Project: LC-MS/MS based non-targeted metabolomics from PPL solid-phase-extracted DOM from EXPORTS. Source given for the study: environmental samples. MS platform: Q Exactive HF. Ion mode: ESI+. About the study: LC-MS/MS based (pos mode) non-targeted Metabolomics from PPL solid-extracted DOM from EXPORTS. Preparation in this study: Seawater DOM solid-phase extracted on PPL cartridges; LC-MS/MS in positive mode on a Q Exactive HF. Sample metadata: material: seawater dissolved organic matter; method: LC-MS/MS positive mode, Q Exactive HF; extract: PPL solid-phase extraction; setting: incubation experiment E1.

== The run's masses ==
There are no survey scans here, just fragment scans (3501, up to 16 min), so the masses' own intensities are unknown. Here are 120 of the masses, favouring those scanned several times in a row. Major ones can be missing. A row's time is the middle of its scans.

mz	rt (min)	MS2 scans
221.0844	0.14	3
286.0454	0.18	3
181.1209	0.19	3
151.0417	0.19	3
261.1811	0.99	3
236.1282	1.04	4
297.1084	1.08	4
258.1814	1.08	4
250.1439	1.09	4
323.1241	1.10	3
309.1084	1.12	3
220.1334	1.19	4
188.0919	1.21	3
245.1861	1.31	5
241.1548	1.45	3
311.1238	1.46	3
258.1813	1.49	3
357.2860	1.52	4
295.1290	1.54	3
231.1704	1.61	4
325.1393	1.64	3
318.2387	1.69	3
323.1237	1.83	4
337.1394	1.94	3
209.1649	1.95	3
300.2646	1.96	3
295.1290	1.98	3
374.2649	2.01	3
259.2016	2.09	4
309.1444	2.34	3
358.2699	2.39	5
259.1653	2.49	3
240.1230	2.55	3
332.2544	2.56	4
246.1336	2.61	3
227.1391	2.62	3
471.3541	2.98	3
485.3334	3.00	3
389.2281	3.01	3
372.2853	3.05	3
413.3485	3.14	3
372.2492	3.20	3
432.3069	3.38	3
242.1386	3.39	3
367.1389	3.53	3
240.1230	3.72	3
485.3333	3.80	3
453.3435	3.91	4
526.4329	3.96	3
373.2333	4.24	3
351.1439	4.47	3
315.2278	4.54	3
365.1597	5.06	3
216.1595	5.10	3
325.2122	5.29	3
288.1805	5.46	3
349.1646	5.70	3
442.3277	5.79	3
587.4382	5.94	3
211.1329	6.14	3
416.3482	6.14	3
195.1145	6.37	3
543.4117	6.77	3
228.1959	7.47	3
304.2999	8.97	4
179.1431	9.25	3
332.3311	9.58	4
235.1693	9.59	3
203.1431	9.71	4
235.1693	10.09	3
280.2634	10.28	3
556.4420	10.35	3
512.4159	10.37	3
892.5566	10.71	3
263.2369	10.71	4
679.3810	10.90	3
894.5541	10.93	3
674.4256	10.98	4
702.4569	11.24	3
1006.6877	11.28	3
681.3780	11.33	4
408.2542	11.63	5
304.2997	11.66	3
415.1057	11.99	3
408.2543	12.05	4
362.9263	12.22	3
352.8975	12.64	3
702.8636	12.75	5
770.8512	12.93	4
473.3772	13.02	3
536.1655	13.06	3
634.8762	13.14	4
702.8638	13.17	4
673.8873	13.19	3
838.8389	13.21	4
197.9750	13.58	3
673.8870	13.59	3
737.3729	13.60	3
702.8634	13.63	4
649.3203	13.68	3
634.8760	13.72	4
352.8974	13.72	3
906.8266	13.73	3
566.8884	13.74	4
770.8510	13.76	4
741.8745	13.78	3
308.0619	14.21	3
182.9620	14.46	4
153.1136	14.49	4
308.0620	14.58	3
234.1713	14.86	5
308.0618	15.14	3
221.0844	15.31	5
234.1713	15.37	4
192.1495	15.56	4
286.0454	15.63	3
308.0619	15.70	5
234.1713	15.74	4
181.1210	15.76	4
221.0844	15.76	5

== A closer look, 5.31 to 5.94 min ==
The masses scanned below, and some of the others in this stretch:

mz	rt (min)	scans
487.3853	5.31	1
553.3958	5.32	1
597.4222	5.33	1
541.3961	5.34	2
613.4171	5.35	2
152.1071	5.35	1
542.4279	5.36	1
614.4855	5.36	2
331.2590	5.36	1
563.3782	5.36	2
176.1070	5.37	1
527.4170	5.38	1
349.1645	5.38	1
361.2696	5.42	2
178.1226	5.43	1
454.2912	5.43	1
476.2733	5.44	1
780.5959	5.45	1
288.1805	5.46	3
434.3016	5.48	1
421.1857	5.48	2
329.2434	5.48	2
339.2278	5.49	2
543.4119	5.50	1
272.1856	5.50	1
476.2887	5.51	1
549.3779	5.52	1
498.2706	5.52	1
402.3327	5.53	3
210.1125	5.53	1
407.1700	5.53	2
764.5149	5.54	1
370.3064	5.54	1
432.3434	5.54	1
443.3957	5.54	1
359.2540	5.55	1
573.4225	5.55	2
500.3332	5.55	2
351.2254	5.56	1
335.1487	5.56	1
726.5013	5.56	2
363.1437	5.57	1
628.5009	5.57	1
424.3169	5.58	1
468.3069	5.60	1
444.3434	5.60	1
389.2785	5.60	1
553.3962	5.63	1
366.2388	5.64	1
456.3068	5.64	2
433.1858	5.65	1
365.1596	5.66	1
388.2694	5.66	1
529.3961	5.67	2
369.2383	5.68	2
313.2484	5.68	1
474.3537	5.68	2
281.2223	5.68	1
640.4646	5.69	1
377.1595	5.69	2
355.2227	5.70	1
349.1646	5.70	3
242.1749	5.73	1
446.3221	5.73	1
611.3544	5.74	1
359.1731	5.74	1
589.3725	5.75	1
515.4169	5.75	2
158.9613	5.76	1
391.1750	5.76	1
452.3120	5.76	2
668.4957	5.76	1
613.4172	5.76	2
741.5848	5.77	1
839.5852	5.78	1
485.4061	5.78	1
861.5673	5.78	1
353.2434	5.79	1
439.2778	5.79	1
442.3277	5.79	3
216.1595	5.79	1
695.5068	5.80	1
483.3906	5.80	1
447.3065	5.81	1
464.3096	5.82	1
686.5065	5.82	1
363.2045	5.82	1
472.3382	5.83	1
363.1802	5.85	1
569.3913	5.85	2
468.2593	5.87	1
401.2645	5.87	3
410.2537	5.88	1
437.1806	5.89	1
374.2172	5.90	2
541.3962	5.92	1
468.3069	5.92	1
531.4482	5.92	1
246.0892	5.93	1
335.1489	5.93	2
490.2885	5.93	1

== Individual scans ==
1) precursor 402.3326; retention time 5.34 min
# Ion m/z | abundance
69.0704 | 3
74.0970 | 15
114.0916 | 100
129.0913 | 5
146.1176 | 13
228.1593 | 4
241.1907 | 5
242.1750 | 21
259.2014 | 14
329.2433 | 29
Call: By mass alone: 146.1176 C7H16NO2+, 114.0916 C6H12NO+, 74.0970 C4H12N+.

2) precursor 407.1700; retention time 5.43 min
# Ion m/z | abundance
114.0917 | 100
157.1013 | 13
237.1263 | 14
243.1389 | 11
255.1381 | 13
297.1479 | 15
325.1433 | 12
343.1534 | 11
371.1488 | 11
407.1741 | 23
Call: C21H27O8+; most likely C21H26O8 as [M+H]+. No structure assigned.

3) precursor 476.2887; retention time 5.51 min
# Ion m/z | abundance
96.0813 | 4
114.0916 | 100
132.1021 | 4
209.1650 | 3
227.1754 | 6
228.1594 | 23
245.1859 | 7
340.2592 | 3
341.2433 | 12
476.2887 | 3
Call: Best ion formula, uncertain: C23H43ClN3O5+. (p = 0.69).
Peaks:
- 96.0813 C6H10N+
- 114.0916 C6H12NO+
- 227.1754 C12H23N2O2+
- 228.1594 C12H22NO3+
- 245.1859 C12H25N2O3+
- 476.2887 precursor
Chance of each structure for C23H42ClN3O5 [M+H]+:
- O=C(O)CCCCCNC(=O)CCCCCNC(=O)CCCCCNC(=O)CCCCCl (in silico): 15%
- something else: 85%

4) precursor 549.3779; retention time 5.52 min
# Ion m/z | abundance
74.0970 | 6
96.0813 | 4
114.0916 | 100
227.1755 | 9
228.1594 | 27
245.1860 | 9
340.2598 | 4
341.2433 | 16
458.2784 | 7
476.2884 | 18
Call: By mass alone: 114.0916 C6H12NO+, 74.0970 C4H12N+.

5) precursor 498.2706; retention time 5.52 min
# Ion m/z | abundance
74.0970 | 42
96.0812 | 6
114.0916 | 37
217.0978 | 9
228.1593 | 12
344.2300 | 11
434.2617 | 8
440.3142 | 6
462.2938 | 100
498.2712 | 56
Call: By mass alone: 114.0916 C6H12NO+, 96.0812 C6H10N+, 74.0970 C4H12N+.

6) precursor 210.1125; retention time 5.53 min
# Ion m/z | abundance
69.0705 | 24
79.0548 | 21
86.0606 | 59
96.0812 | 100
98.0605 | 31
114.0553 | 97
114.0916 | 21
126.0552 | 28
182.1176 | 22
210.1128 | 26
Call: Composition C11H16NO3+; not identified further. (p = 1.00).
Peaks:
- 69.0705 C5H9+
- 79.0548 C6H7+
- 86.0606 C4H8NO+
- 96.0812 C6H10N+
- 98.0605 C5H8NO+
- 114.0553 C5H8NO2+ (C6H8O lost)
- 114.0916 C6H12NO+ (C5H4O2 lost)
- 126.0552 C6H8NO2+ (C5H8O lost)
- 182.1176 C10H16NO2+ (CO lost)
- 210.1128 precursor

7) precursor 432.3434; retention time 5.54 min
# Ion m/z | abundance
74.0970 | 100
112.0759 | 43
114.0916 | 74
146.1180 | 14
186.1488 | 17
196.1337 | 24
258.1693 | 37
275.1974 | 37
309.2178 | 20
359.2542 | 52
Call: By mass alone: 146.1180 C7H16NO2+, 114.0916 C6H12NO+, 112.0759 C6H10NO+, 74.0970 C4H12N+. Tentative formulas, best first: C22H46N3O5+ 0.47.

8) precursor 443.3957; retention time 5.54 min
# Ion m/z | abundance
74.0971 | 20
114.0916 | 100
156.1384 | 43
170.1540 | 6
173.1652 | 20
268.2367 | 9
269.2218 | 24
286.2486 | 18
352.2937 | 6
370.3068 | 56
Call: By mass alone: 173.1652 C9H21N2O+, 170.1540 C10H20NO+, 156.1384 C9H18NO+, 114.0916 C6H12NO+, 74.0971 C4H12N+. Tentative formulas, best first: C24H51N4O3+ 0.16.

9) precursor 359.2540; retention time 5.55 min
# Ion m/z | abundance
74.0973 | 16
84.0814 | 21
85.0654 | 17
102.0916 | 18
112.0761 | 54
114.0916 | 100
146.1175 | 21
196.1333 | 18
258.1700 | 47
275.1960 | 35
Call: C18H35N2O5+; most likely C18H34N2O5 as [M+H]+. No structure assigned. (p = 0.91).
Peaks:
- 74.0973 C4H12N+
- 84.0814 C5H10N+
- 85.0654 C5H9O+
- 102.0916 C5H12NO+
- 112.0761 C6H10NO+
- 114.0916 C6H12NO+
- 146.1175 C7H16NO2+
- 196.1333 C11H18NO2+
- 258.1700 C13H24NO4+

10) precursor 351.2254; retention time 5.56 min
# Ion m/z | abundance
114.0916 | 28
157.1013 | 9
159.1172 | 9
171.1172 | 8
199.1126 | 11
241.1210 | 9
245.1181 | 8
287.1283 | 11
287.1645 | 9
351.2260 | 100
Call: By mass alone: 114.0916 C6H12NO+.

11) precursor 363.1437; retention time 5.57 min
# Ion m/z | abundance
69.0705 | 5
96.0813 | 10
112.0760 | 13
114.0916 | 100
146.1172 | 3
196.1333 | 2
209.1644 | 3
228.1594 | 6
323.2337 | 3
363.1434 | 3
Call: Composition C19H23O7+; not identified further. Another ion of the same compound would help confirm this. Much of the strong signal is not assigned to this ion.

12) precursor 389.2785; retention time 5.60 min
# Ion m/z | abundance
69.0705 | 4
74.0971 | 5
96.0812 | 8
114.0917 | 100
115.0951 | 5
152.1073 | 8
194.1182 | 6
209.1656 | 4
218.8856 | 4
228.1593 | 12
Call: By mass alone: 152.1073 C9H14NO+, 114.0917 C6H12NO+, 96.0812 C6H10N+, 74.0971 C4H12N+.

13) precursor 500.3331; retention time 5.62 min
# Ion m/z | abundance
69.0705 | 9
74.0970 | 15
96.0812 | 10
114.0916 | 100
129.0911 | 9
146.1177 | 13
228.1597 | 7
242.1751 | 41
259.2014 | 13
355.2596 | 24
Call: C25H46N3O7+; most likely C25H45N3O7 as [M+H]+. No structure assigned. (p = 0.99). Likely class: Fatty Acyls.
Peaks:
- 69.0705 C5H9+
- 74.0970 C4H12N+
- 96.0812 C6H10N+
- 114.0916 C6H12NO+
- 129.0911 C7H13O2+
- 146.1177 C7H16NO2+
- 228.1597 C12H22NO3+
- 242.1751 C13H24NO3+
- 259.2014 C13H27N2O3+
- 355.2596 C19H35N2O4+

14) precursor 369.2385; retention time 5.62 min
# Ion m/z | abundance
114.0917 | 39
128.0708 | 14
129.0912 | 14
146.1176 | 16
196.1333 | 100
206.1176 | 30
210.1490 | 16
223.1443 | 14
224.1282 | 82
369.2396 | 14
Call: Composition C19H33N2O5+; not identified further. (p = 0.94).
Peaks:
- 114.0917 C6H12NO+
- 128.0708 C6H10NO2+
- 129.0912 C7H13O2+
- 146.1176 C7H16NO2+
- 196.1333 C11H18NO2+
- 206.1176 C12H16NO2+
- 210.1490 C12H20NO2+
- 223.1443 C12H19N2O2+
- 224.1282 C12H18NO3+
- 369.2396 precursor

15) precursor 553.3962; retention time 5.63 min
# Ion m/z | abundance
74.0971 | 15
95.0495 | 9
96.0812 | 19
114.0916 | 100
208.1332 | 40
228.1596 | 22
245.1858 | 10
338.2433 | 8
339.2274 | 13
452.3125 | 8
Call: By mass alone: 114.0916 C6H12NO+, 96.0812 C6H10N+, 95.0495 C6H7O+, 74.0971 C4H12N+.

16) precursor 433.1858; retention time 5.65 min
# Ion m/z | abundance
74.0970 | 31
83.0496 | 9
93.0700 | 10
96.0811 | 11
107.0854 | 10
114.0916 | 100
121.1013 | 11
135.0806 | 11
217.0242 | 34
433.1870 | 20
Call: Best ion formula, uncertain: C23H29O8+. This scan alone may not settle the call. Much of the strong signal is not assigned to this ion.

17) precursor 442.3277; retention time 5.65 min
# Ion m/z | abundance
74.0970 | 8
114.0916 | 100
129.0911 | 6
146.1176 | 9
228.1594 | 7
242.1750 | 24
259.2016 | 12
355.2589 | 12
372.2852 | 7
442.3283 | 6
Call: C23H44N3O5+; most likely C23H43N3O5 as [M+H]+. No structure assigned. (p = 0.96). Likely class: Fatty Acyls.
Peaks:
- 74.0970 C4H12N+
- 114.0916 C6H12NO+
- 129.0911 C7H13O2+
- 146.1176 C7H16NO2+
- 228.1594 C12H22NO3+
- 242.1750 C13H24NO3+
- 259.2016 C13H27N2O3+
- 442.3283 precursor
Chance of each structure for C23H43N3O5 [M+H]+:
- CCCC(=O)NCCCCCC(=O)NCCCCCC(=O)NCCCCCC(=O)OC (in silico): 11%
- something else: 89%

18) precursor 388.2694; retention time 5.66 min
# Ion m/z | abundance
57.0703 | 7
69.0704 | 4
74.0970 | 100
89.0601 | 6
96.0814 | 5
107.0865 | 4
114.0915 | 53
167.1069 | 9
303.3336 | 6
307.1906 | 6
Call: Best ion formula, uncertain: C20H38NO6+. (p = 0.71).
Peaks:
- 57.0703 C4H9+
- 69.0704 C5H9+
- 74.0970 C4H12N+
- 89.0601 C4H9O2+
- 96.0814 C6H10N+
- 107.0865 C8H11+
- 114.0915 C6H12NO+
- 167.1069 C10H15O2+
- 307.1906 C18H27O4+

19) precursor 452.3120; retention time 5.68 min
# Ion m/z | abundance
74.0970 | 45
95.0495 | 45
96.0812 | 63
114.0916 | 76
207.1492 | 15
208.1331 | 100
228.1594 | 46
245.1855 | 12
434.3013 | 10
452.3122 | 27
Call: C24H42N3O5+; most likely C24H41N3O5 as [M+H]+. No structure assigned. (p = 0.79).
Peaks:
- 74.0970 C4H12N+
- 95.0495 C6H7O+
- 96.0812 C6H10N+
- 114.0916 C6H12NO+
- 207.1492 C12H19N2O+
- 208.1331 C12H18NO2+
- 228.1594 C12H22NO3+
- 434.3013 C24H40N3O4+ (H2O lost)
- 452.3122 precursor

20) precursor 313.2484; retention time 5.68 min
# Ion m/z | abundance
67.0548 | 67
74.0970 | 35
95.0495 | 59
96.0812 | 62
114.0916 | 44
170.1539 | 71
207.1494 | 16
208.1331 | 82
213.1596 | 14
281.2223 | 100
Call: C17H33N2O3+; most likely C17H32N2O3 as [M+H]+. No structure assigned. (p = 0.86).
Peaks:
- 67.0548 C5H7+
- 74.0970 C4H12N+
- 95.0495 C6H7O+
- 96.0812 C6H10N+
- 114.0916 C6H12NO+
- 170.1539 C10H20NO+
- 213.1596 C11H21N2O2+
- 281.2223 C16H29N2O2+ (CH4O lost)

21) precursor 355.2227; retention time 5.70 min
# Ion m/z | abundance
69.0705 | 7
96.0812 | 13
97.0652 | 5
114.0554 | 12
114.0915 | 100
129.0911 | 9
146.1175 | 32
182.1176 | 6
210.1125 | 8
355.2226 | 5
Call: Composition C18H31N2O5+; not identified further. (p = 0.96).
Peaks:
- 69.0705 C5H9+
- 96.0812 C6H10N+
- 97.0652 C6H9O+
- 114.0554 C5H8NO2+
- 114.0915 C6H12NO+
- 129.0911 C7H13O2+
- 146.1175 C7H16NO2+
- 182.1176 C10H16NO2+
- 210.1125 C11H16NO3+
- 355.2226 precursor

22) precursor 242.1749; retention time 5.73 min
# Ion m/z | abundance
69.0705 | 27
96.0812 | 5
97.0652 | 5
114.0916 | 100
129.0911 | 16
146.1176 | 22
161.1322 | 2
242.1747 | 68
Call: Composition C13H24NO3+; not identified further. (p = 0.99).
Peaks:
- 69.0705 C5H9+
- 96.0812 C6H10N+
- 97.0652 C6H9O+
- 114.0916 C6H12NO+
- 129.0911 C7H13O2+
- 146.1176 C7H16NO2+ (C6H8O lost)
- 242.1747 precursor

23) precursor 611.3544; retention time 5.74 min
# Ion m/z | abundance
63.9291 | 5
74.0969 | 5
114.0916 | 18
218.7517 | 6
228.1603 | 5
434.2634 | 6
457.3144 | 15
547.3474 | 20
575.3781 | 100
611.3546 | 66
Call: Neutral losses: HCl to 575.3781. By mass alone: 114.0916 C6H12NO+.

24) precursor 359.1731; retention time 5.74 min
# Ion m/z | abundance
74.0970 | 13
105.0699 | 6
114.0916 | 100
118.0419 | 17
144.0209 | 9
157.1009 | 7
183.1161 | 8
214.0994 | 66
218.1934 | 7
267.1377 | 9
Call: By mass alone: 114.0916 C6H12NO+, 105.0699 C8H9+, 74.0970 C4H12N+.

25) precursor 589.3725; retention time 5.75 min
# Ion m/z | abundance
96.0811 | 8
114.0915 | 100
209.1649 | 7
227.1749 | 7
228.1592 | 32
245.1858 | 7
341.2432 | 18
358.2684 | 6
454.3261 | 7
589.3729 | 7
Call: Best ion formula, uncertain: C29H54ClN4O6+. (p = 0.55).
Peaks:
- 96.0811 C6H10N+
- 114.0915 C6H12NO+
- 209.1649 C12H21N2O+
- 228.1592 C12H22NO3+
- 245.1858 C12H25N2O3+
- 589.3729 precursor
Chance of each structure for C29H53ClN4O6 [M+H]+:
- O=C(O)CCCCCNC(=O)CCCCCNC(=O)CCCCCNC(=O)CCCCCNC(=O)CCCCCl (in silico): 15%
- something else: 85%

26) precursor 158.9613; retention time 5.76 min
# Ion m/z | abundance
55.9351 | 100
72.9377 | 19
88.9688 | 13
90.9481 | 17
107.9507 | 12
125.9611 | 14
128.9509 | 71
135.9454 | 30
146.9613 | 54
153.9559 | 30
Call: Reads as salt cluster ion. (p = 0.80)

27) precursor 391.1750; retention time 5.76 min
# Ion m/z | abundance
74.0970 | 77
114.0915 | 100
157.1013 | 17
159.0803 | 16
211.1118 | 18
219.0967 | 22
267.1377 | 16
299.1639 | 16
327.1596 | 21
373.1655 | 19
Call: C21H27O7+; most likely C21H26O7 as [M+H]+. No structure assigned. (p = 0.81).
Peaks:
- 157.1013 C12H13+
- 159.0803 C11H11O+
- 211.1118 C15H15O+
- 267.1377 C18H19O2+
- 327.1596 C20H23O4+ (CH2O2 + H2O lost)
- 373.1655 C21H25O6+ (H2O lost)

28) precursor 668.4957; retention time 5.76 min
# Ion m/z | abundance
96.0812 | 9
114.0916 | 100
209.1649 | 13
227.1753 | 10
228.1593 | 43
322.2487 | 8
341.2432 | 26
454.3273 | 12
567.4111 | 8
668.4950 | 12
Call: C35H66N5O7+; most likely C35H65N5O7 as [M+H]+. No structure assigned. (p = 0.74).
Peaks:
- 96.0812 C6H10N+
- 114.0916 C6H12NO+
- 209.1649 C12H21N2O+
- 227.1753 C12H23N2O2+
- 228.1593 C12H22NO3+
- 322.2487 C18H32N3O2+
- 341.2432 C16H31N5O3+•
- 668.4950 precursor
Chance of each structure for C35H65N5O7 [M+H]+:
- CCCCC(=O)NCCCCCC(=O)NCCCCCC(=O)NCCCCCC(=O)NCCCCCC(=O)NCCCCCC(=O)O (in silico): 7%
- CC(C)CC(=O)NCCCCCC(=O)NCCCCCC(=O)NCCCCCC(=O)NCCCCCC(=O)NCCCCCC(=O)O (in silico): 3%
- something else: 90%

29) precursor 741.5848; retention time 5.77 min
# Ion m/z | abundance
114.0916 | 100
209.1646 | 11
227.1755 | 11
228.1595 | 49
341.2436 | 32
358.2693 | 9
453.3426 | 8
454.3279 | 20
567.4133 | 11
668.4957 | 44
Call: By mass alone: 114.0916 C6H12NO+.

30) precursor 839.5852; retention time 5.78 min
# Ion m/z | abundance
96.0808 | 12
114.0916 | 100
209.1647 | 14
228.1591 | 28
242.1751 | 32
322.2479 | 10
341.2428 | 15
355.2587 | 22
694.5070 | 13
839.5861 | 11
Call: By mass alone: 114.0916 C6H12NO+, 96.0808 C6H10N+.

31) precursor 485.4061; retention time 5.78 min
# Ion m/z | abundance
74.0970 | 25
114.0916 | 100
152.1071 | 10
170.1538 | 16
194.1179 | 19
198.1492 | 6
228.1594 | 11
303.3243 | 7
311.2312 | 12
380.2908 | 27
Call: By mass alone: 152.1071 C9H14NO+, 114.0916 C6H12NO+, 74.0970 C4H12N+. Tentative formulas, best first: C26H53N4O4+ 0.15.

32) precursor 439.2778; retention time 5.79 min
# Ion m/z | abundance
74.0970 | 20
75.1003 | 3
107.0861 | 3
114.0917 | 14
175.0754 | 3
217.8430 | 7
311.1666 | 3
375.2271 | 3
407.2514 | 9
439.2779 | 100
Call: By mass alone: 114.0917 C6H12NO+, 107.0861 C8H11+, 74.0970 C4H12N+.

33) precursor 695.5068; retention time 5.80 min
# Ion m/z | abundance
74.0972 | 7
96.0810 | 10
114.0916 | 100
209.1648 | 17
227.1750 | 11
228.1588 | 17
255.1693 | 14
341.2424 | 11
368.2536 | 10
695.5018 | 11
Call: By mass alone: 114.0916 C6H12NO+, 96.0810 C6H10N+.

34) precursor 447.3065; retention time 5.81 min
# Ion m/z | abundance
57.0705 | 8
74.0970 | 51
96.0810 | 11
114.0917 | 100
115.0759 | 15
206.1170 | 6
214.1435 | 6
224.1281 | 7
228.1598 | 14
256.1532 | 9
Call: C22H43N2O7+; most likely C22H39NO7 as [M+NH4]+. No structure assigned. (p = 0.78).
Peaks:
- 57.0705 C4H9+
- 74.0970 C4H12N+
- 96.0810 C6H10N+
- 114.0917 C6H12NO+
- 115.0759 C6H11O2+
- 214.1435 C11H20NO3+
- 224.1281 C12H18NO3+
- 228.1598 C12H22NO3+

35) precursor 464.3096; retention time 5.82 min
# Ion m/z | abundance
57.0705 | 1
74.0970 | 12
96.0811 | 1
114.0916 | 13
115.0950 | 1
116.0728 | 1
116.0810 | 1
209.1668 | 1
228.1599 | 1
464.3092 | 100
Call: Appears at about the same time as scan 17, and the two masses fit one molecule, C23H43N3O5, as [M+H]+ there and [M+Na]+ here. So this ion is probably C23H43N3NaO5+.
Peaks:
- 57.0705 C4H9+
- 74.0970 C4H12N+
- 96.0811 C6H10N+
- 114.0916 C6H12NO+
- 228.1599 C12H22NO3+
- 464.3092 precursor

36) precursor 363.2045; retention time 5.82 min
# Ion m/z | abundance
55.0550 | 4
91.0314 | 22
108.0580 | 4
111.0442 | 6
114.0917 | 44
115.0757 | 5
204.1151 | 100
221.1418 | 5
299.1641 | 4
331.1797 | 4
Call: By mass alone: 115.0757 C6H11O2+, 114.0917 C6H12NO+, 111.0442 C6H7O2+.

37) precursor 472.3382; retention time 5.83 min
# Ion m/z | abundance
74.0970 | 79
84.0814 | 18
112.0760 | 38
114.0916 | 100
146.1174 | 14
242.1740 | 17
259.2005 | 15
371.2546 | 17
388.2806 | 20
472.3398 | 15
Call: By mass alone: 114.0916 C6H12NO+, 112.0760 C6H10NO+, 84.0814 C5H10N+, 74.0970 C4H12N+. Commonly read as 84.0814 (lysine or pipecolate immonium), though other structures fit. Tentative formulas, best first: C24H46N3O6+ 0.35.

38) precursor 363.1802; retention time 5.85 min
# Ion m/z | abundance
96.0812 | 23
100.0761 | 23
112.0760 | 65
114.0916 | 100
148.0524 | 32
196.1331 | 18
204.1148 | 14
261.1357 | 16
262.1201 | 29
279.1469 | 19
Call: By mass alone: 114.0916 C6H12NO+, 112.0760 C6H10NO+, 100.0761 C5H10NO+, 96.0812 C6H10N+.

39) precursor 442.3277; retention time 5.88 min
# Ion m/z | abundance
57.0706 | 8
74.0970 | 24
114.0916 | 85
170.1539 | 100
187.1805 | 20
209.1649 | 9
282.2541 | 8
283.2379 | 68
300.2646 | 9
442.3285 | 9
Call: C23H44N3O5+; most likely C23H43N3O5 as [M+H]+. No structure assigned. (p = 0.95). Likely class: Fatty Acyls.
Peaks:
- 57.0706 C4H9+
- 74.0970 C4H12N+
- 114.0916 C6H12NO+
- 170.1539 C10H20NO+
- 187.1805 C10H23N2O+
- 209.1649 C12H21N2O+
- 282.2541 C16H32N3O+
- 283.2379 C16H31N2O2+
- 300.2646 C16H34N3O2+
- 442.3285 precursor

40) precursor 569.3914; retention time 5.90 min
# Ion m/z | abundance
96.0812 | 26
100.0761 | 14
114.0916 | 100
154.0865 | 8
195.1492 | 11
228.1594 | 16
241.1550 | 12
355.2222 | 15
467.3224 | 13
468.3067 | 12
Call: By mass alone: 154.0865 C8H12NO2+, 114.0916 C6H12NO+, 100.0761 C5H10NO+, 96.0812 C6H10N+.

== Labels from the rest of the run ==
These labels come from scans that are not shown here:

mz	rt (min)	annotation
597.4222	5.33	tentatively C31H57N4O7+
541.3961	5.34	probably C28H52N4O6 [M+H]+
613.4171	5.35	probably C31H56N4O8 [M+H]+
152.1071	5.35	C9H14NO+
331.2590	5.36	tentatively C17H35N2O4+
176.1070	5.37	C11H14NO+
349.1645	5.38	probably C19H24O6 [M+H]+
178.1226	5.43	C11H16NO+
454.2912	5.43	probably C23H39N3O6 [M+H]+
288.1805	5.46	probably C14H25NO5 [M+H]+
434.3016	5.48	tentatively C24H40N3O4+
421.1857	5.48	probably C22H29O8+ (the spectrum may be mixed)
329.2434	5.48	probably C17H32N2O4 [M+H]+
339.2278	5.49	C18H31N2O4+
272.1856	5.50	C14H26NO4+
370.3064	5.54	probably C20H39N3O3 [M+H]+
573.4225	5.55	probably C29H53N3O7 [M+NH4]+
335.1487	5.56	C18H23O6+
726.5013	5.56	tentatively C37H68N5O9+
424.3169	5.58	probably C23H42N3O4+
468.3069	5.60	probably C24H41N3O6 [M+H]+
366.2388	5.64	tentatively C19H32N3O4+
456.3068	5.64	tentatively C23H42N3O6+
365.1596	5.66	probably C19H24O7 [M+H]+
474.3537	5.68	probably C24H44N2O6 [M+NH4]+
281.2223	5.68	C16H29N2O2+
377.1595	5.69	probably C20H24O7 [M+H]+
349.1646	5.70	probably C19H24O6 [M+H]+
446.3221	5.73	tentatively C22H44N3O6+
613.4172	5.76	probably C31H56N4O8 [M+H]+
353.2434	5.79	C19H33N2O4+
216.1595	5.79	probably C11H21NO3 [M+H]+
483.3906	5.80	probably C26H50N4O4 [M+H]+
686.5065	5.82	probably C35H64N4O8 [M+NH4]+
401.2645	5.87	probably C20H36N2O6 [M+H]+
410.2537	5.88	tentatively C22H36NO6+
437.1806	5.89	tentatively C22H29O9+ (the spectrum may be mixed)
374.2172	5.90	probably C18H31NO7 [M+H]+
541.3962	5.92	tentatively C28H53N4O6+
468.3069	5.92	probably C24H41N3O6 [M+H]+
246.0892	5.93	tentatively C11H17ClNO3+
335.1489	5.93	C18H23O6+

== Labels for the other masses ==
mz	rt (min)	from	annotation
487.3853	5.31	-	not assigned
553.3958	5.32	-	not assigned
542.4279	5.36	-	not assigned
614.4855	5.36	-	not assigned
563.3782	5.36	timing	probably [M+Na]+ of the molecule that gives 541.3961 (C28H52N4O6)
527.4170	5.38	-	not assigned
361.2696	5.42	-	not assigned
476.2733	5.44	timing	probably [M+Na]+ of the molecule that gives 454.2912 (C23H39N3O6)
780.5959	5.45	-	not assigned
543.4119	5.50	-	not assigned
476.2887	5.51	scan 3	tentatively C23H43ClN3O5+
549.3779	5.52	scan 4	not assigned
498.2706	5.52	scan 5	not assigned
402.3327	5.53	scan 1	not assigned
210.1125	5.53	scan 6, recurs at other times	C11H16NO3+ (perhaps background, or a peak's tail)
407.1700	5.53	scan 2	probably C21H26O8 [M+H]+
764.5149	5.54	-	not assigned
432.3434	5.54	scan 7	not assigned
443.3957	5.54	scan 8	not assigned
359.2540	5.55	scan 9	probably C18H34N2O5 [M+H]+
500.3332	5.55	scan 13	probably C25H45N3O7 [M+H]+
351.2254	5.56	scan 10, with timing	probably [M+Na]+ of the molecule that gives 329.2434 (C17H32N2O4)
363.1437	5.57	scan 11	probably C19H23O7+ (the spectrum may be mixed)
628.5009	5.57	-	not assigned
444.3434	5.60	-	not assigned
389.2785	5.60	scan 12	not assigned
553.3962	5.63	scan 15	not assigned
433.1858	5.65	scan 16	tentatively C23H29O8+ (the spectrum may be mixed)
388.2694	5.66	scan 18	tentatively C20H38NO6+
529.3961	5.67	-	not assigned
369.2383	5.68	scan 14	C19H33N2O5+
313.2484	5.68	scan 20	probably C17H32N2O3 [M+H]+
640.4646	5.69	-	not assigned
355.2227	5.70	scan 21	C18H31N2O5+
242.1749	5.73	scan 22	C13H24NO3+
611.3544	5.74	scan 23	not assigned
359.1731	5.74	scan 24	not assigned
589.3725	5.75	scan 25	tentatively C29H54ClN4O6+
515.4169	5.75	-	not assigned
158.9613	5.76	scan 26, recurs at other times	probably a salt cluster ion (perhaps background, or a peak's tail)
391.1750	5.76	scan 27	probably C21H26O7 [M+H]+
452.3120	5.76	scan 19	probably C24H41N3O5 [M+H]+
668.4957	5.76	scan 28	probably C35H65N5O7 [M+H]+
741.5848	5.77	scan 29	not assigned
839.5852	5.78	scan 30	not assigned
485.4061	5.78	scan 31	not assigned
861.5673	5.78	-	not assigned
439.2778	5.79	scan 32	not assigned
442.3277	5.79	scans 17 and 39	probably C23H43N3O5 [M+H]+
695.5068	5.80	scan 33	not assigned
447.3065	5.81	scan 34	probably C22H39NO7 [M+NH4]+
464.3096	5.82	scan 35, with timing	probably [M+Na]+ of the molecule that gives 442.3277 (C23H43N3O5)
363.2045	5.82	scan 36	not assigned
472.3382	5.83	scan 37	not assigned
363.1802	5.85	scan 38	not assigned
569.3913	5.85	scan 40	not assigned
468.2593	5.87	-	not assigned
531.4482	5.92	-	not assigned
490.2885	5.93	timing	probably [M+Na]+ of the molecule that gives 468.3069 (C24H41N3O6)

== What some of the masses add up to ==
- At 5.34 min, 2 masses probably come from one molecule, C28H52N4O6: 541.3961 [M+H]+ and 563.3782 [M+Na]+.
- At 5.43 min, 2 masses probably come from one molecule, C23H39N3O6: 454.2912 [M+H]+ and 476.2733 [M+Na]+.
- At 5.48 min, 2 masses probably come from one molecule, C17H32N2O4: 329.2434 [M+H]+ and 351.2254 [M+Na]+.
- At 5.79 min, 2 masses probably come from one molecule, C23H43N3O5: 442.3277 [M+H]+ and 464.3096 [M+Na]+.
- At 5.92 min, 2 masses probably come from one molecule, C24H41N3O6: 468.3069 [M+H]+ and 490.2885 [M+Na]+.